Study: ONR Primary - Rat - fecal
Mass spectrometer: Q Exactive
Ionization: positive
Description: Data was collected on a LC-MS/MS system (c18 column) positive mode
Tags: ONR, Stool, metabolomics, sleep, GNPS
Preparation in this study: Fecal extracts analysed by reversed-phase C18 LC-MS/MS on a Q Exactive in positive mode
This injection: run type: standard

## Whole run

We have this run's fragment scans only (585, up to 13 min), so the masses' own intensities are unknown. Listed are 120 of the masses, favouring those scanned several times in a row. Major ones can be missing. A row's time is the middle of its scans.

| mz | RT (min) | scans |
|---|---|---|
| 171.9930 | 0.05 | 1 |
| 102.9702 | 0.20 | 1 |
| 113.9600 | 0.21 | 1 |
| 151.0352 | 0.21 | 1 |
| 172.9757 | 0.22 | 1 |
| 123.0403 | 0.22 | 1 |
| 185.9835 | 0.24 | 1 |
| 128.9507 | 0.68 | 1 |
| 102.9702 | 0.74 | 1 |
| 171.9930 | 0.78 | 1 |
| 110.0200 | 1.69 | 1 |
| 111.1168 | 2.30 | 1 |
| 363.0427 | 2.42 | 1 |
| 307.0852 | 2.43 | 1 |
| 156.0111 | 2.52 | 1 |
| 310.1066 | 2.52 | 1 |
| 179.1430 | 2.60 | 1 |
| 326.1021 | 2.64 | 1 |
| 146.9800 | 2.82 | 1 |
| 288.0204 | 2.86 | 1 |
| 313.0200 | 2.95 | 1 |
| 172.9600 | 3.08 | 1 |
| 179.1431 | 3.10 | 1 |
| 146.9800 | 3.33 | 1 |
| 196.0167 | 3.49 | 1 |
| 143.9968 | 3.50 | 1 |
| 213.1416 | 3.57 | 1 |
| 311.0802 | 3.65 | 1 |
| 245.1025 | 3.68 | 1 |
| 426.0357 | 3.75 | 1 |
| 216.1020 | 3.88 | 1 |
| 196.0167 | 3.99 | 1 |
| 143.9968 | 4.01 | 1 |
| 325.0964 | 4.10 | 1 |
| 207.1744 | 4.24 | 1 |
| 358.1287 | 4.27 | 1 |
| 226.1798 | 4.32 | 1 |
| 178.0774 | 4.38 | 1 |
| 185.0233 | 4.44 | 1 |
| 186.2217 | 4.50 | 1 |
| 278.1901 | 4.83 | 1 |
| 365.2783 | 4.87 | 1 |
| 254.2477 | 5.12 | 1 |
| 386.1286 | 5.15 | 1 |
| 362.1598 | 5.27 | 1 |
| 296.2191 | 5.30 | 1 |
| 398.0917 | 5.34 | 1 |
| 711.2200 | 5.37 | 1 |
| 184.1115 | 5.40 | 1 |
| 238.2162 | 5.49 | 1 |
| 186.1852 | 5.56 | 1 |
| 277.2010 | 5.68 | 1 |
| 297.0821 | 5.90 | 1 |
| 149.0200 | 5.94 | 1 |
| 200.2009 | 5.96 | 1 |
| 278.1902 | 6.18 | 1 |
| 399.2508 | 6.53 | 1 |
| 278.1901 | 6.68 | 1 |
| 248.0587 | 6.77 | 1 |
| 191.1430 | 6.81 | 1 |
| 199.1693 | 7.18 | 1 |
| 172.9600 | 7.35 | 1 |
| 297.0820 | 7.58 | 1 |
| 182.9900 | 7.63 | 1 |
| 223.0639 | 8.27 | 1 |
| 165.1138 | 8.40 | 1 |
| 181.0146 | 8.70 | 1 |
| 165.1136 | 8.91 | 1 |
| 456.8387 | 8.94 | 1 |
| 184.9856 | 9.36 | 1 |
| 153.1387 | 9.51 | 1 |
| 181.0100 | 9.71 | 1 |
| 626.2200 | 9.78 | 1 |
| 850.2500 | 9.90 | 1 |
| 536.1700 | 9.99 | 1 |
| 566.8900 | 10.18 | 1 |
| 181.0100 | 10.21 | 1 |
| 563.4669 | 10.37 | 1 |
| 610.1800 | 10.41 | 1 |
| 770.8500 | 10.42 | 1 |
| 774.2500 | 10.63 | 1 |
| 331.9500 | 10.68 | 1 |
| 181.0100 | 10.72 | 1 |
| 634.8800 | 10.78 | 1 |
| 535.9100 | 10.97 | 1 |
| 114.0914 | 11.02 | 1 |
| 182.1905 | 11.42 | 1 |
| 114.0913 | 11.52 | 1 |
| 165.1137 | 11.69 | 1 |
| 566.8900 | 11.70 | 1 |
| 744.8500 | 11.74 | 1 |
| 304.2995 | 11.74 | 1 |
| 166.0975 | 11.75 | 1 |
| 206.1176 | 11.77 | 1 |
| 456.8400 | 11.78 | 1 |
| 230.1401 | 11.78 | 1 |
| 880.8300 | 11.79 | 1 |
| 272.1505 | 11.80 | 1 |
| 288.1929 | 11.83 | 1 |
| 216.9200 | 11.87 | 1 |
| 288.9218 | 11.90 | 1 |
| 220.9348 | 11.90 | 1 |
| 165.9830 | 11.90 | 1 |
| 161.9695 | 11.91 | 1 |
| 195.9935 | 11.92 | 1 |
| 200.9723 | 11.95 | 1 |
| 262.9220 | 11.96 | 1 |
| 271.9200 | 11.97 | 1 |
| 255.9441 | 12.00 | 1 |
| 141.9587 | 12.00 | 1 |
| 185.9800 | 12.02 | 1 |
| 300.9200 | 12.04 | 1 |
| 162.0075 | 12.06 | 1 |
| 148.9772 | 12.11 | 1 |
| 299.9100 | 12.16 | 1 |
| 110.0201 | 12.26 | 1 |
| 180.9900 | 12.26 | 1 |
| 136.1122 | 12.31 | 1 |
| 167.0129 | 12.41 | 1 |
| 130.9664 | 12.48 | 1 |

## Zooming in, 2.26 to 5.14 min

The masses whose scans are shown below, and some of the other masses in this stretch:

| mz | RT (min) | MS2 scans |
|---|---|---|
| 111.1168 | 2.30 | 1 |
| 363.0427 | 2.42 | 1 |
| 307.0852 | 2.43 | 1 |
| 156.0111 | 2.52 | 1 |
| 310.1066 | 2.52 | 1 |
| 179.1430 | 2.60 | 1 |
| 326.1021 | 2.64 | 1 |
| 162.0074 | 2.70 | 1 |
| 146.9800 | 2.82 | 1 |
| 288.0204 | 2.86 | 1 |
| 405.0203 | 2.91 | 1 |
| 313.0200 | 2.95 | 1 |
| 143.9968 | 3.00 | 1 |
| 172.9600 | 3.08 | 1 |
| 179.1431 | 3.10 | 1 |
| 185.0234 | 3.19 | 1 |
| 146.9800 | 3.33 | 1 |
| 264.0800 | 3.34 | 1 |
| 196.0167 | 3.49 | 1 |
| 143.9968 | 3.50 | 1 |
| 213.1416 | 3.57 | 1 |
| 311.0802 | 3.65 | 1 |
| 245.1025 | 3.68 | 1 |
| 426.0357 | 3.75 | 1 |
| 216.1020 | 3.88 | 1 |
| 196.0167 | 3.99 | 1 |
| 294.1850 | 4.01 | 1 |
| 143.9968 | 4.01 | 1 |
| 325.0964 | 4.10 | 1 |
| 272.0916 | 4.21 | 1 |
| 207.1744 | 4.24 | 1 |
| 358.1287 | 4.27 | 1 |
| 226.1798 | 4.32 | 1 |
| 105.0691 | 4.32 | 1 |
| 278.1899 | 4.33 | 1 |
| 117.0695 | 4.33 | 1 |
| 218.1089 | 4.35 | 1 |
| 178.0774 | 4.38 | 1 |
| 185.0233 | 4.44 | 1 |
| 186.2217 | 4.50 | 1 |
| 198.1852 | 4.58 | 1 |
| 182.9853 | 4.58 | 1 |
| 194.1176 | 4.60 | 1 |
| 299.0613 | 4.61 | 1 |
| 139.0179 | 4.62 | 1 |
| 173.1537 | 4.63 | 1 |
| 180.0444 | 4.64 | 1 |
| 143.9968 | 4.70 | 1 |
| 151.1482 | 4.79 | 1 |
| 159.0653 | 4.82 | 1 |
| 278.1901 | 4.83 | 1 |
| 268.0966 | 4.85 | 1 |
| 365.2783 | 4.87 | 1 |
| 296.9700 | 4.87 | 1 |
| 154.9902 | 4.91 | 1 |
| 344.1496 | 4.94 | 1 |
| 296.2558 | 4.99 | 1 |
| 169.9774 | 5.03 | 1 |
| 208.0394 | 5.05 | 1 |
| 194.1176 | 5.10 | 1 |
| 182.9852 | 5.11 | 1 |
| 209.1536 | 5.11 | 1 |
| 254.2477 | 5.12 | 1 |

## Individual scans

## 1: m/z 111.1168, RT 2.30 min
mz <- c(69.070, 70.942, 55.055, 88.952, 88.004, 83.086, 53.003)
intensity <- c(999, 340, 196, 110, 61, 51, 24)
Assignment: Fragment formulas: 83.086 C6H11+, 69.070 C5H9+, 55.055 C4H7+. Composition C8H15+; not identified further. Estimated probability 1.00.

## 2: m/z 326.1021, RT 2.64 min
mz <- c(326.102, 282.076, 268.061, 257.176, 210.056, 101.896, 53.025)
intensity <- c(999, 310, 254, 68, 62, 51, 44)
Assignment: Composition C18H16NO5+; not identified further. Estimated probability 0.98.

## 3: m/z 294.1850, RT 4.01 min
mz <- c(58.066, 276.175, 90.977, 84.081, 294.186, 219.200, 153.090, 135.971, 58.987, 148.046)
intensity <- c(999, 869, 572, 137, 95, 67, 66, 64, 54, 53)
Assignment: C20H24NO+; most likely C20H23NO as [M+H]+. No structure assigned. Estimated probability 0.95. Likely class: Dibenzocycloheptenes.

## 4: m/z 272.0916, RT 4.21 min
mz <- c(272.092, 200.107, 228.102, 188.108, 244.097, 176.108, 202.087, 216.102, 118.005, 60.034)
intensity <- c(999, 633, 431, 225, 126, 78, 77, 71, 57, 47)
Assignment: Composition C15H14NO4+; not identified further. Estimated probability 0.99.

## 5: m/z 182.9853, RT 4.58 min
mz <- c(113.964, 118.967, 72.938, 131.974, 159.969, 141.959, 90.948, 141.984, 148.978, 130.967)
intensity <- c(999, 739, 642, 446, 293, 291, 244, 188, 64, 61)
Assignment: Reads as inorganic or metal-containing ion. Estimated probability 0.80.

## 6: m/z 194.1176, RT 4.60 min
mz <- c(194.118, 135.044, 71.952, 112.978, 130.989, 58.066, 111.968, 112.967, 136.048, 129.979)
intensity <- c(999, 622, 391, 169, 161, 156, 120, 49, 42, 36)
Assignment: Losses from the precursor: C3H9N to 135.044. Fragments: 135.044 C8H7O2+, 58.066 C3H8N+. C11H16NO2+; most likely C11H16NO2 as [M]+. No structure assigned.

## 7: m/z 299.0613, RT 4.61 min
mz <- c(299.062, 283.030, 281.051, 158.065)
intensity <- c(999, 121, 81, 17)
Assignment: Losses from the precursor: H2O to 281.051. Ion formula probably C12H16N2O3PS+. Estimated probability 0.52.
Structure candidates for C12H15N2O3PS [M+H]+, most likely first: CCCc1sc(N)nc1-c1cccc(P(=O)(O)O)c1, p=0.15; not listed, p=0.85

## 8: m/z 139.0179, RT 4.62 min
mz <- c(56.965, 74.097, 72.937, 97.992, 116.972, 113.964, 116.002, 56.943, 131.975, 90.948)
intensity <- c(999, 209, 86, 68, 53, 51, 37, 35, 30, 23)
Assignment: Reads as inorganic or metal-containing ion. Estimated probability 0.80.

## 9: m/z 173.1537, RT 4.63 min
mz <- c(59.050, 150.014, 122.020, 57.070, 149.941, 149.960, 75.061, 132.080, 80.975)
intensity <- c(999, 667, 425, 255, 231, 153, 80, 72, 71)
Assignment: C10H21O2+; most likely C10H20O2 as [M+H]+. No structure assigned. Much of the strong signal is not assigned to this ion.

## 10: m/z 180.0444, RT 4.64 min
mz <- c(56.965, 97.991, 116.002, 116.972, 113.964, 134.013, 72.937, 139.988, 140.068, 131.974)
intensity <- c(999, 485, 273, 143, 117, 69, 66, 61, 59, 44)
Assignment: Reads as calcium adduct ion (CaC6H10N3O+). Estimated probability 0.94.

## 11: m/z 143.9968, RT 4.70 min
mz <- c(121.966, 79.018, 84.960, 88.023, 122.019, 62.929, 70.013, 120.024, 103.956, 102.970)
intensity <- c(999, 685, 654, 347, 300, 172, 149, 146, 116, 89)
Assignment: Reads as inorganic or metal-containing ion. This scan alone may not settle the call. Estimated probability 0.77.

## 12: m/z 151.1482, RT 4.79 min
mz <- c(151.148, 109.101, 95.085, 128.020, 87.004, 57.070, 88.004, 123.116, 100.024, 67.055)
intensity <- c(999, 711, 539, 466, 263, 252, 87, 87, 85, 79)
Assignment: Composition C11H19+; not identified further. Estimated probability 1.00.

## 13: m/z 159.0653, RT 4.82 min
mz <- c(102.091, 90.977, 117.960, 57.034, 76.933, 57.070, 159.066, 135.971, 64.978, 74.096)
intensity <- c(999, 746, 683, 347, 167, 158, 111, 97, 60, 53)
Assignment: Ion formula probably C7H11O4+. This spectrum alone may not be enough to confirm it.

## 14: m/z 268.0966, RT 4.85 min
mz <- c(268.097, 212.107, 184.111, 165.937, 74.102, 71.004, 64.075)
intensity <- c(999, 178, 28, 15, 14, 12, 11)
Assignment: Peaks explained: 212.107 C14H14NO+, 184.111 C13H14N+. Composition C16H14NO3+; not identified further. Estimated probability 0.97.

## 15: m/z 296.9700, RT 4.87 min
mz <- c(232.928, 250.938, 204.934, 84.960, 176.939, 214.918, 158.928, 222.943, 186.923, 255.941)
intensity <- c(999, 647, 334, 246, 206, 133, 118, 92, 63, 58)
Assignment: Reads as inorganic or metal-containing ion. Estimated probability 0.80.

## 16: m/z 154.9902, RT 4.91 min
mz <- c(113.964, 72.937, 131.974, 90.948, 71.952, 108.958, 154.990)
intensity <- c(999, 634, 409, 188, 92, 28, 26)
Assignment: Reads as inorganic or metal-containing ion. Estimated probability 0.80.

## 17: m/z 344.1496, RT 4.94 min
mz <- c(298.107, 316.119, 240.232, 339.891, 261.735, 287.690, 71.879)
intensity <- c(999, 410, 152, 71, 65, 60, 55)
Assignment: C19H22NO5+; most likely C19H21NO5 as [M+H]+. No structure assigned. Estimated probability 0.96.

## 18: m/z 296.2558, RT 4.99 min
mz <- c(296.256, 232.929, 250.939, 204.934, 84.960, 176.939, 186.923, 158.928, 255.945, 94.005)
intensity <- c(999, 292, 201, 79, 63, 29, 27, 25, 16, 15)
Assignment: Reads as inorganic or metal-containing ion. Estimated probability 0.80.

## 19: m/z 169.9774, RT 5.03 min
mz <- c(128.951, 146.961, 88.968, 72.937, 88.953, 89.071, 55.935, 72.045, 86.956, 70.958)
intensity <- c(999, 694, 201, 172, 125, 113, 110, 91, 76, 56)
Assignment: Reads as inorganic or metal-containing ion. Estimated probability 0.80.

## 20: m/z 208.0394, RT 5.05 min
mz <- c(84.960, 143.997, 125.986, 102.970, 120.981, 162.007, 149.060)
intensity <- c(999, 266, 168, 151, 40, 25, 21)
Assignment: Reads as calcium adduct ion (CaC7H10N3O2+). Estimated probability 0.80.

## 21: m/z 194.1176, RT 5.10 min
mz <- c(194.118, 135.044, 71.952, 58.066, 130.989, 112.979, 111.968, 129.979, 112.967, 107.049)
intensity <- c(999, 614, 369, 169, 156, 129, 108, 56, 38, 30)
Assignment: Losses from the precursor: C3H9N to 135.044. C11H16NO2+; most likely C11H16NO2 as [M]+. No structure assigned. Estimated probability 0.81.
Structure candidates for C11H16NO2 [M]+, most likely first: (4-carboxyphenyl)methyl-trimethylazanium, C[N+](C)(C)Cc1ccc(C(=O)O)cc1, p=0.48; (3-carboxyphenyl)methyl-trimethylazanium, C[N+](C)(C)Cc1cccc(C(=O)O)c1, p=0.03; not listed, p=0.49

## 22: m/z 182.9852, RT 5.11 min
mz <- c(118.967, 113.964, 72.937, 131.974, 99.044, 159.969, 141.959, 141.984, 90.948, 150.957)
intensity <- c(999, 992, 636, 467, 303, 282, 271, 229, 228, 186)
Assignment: Reads as inorganic or metal-containing ion. Estimated probability 0.80.

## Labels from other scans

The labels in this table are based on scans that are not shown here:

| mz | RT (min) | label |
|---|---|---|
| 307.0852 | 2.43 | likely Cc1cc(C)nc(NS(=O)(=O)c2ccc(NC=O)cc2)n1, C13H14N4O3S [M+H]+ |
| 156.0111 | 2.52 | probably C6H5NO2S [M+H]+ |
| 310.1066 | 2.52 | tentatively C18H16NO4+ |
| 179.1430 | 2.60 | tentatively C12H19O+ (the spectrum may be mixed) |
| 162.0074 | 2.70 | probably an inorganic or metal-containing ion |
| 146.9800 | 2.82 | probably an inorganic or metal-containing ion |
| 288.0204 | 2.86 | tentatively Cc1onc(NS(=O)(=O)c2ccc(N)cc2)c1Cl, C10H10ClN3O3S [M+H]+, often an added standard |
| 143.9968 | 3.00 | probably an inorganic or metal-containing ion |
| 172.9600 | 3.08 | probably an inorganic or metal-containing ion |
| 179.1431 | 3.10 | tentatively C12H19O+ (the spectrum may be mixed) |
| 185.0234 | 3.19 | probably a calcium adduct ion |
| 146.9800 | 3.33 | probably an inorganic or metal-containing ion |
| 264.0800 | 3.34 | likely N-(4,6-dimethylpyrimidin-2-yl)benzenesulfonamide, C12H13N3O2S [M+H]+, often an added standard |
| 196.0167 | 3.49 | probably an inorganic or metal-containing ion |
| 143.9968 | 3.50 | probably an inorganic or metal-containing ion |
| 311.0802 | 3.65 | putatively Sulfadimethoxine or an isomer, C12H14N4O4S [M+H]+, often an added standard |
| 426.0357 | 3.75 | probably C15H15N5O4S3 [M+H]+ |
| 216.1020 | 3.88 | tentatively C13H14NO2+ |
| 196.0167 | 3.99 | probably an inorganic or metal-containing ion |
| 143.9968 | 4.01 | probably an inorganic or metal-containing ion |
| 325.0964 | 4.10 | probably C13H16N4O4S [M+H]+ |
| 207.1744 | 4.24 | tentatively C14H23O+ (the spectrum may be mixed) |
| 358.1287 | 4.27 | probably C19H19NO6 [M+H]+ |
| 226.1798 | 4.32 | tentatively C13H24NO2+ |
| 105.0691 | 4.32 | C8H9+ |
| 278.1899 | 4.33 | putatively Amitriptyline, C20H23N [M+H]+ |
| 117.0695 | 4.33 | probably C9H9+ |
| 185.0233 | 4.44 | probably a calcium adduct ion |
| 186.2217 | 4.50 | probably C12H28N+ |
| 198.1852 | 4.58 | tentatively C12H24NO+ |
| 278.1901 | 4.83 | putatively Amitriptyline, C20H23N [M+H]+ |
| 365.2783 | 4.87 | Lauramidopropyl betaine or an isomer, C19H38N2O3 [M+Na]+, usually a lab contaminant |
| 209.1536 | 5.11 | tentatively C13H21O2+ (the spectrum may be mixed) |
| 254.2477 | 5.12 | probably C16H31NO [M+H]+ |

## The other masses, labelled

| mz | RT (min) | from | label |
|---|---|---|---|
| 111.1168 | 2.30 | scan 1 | C8H15+ |
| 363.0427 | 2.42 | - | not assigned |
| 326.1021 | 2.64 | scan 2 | C18H16NO5+ |
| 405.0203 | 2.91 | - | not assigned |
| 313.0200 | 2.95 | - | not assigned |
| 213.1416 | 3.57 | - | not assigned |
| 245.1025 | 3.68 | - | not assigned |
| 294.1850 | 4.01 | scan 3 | probably C20H23NO [M+H]+ |
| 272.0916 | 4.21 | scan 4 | C15H14NO4+ |
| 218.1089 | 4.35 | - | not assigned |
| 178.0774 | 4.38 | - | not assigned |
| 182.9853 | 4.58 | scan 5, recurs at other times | probably an inorganic or metal-containing ion (perhaps background, or a peak's tail) |
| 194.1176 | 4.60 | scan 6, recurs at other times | probably C11H16NO2 [M]+ (perhaps background, or a peak's tail) |
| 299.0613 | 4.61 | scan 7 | tentatively C12H16N2O3PS+ |
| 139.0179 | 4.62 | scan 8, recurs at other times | probably an inorganic or metal-containing ion (perhaps background, or a peak's tail) |
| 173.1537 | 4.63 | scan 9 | probably C10H20O2 [M+H]+ (the spectrum may be mixed) |
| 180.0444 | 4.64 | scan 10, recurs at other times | probably a calcium adduct ion (perhaps background, or a peak's tail) |
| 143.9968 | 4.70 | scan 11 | probably an inorganic or metal-containing ion |
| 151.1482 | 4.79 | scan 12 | C11H19+ |
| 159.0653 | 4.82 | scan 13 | tentatively C7H11O4+ |
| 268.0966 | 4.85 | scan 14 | C16H14NO3+ |
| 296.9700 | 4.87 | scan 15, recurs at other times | probably an inorganic or metal-containing ion (perhaps background, or a peak's tail) |
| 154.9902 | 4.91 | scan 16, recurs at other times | probably an inorganic or metal-containing ion (perhaps background, or a peak's tail) |
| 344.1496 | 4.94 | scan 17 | probably C19H21NO5 [M+H]+ |
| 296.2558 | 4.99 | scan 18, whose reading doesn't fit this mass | not assigned |
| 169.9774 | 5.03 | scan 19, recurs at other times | probably an inorganic or metal-containing ion (perhaps background, or a peak's tail) |
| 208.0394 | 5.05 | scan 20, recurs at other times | probably a calcium adduct ion (perhaps background, or a peak's tail) |
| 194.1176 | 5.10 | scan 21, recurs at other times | probably C11H16NO2 [M]+ (perhaps background, or a peak's tail) |
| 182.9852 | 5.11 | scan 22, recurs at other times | probably an inorganic or metal-containing ion (perhaps background, or a peak's tail) |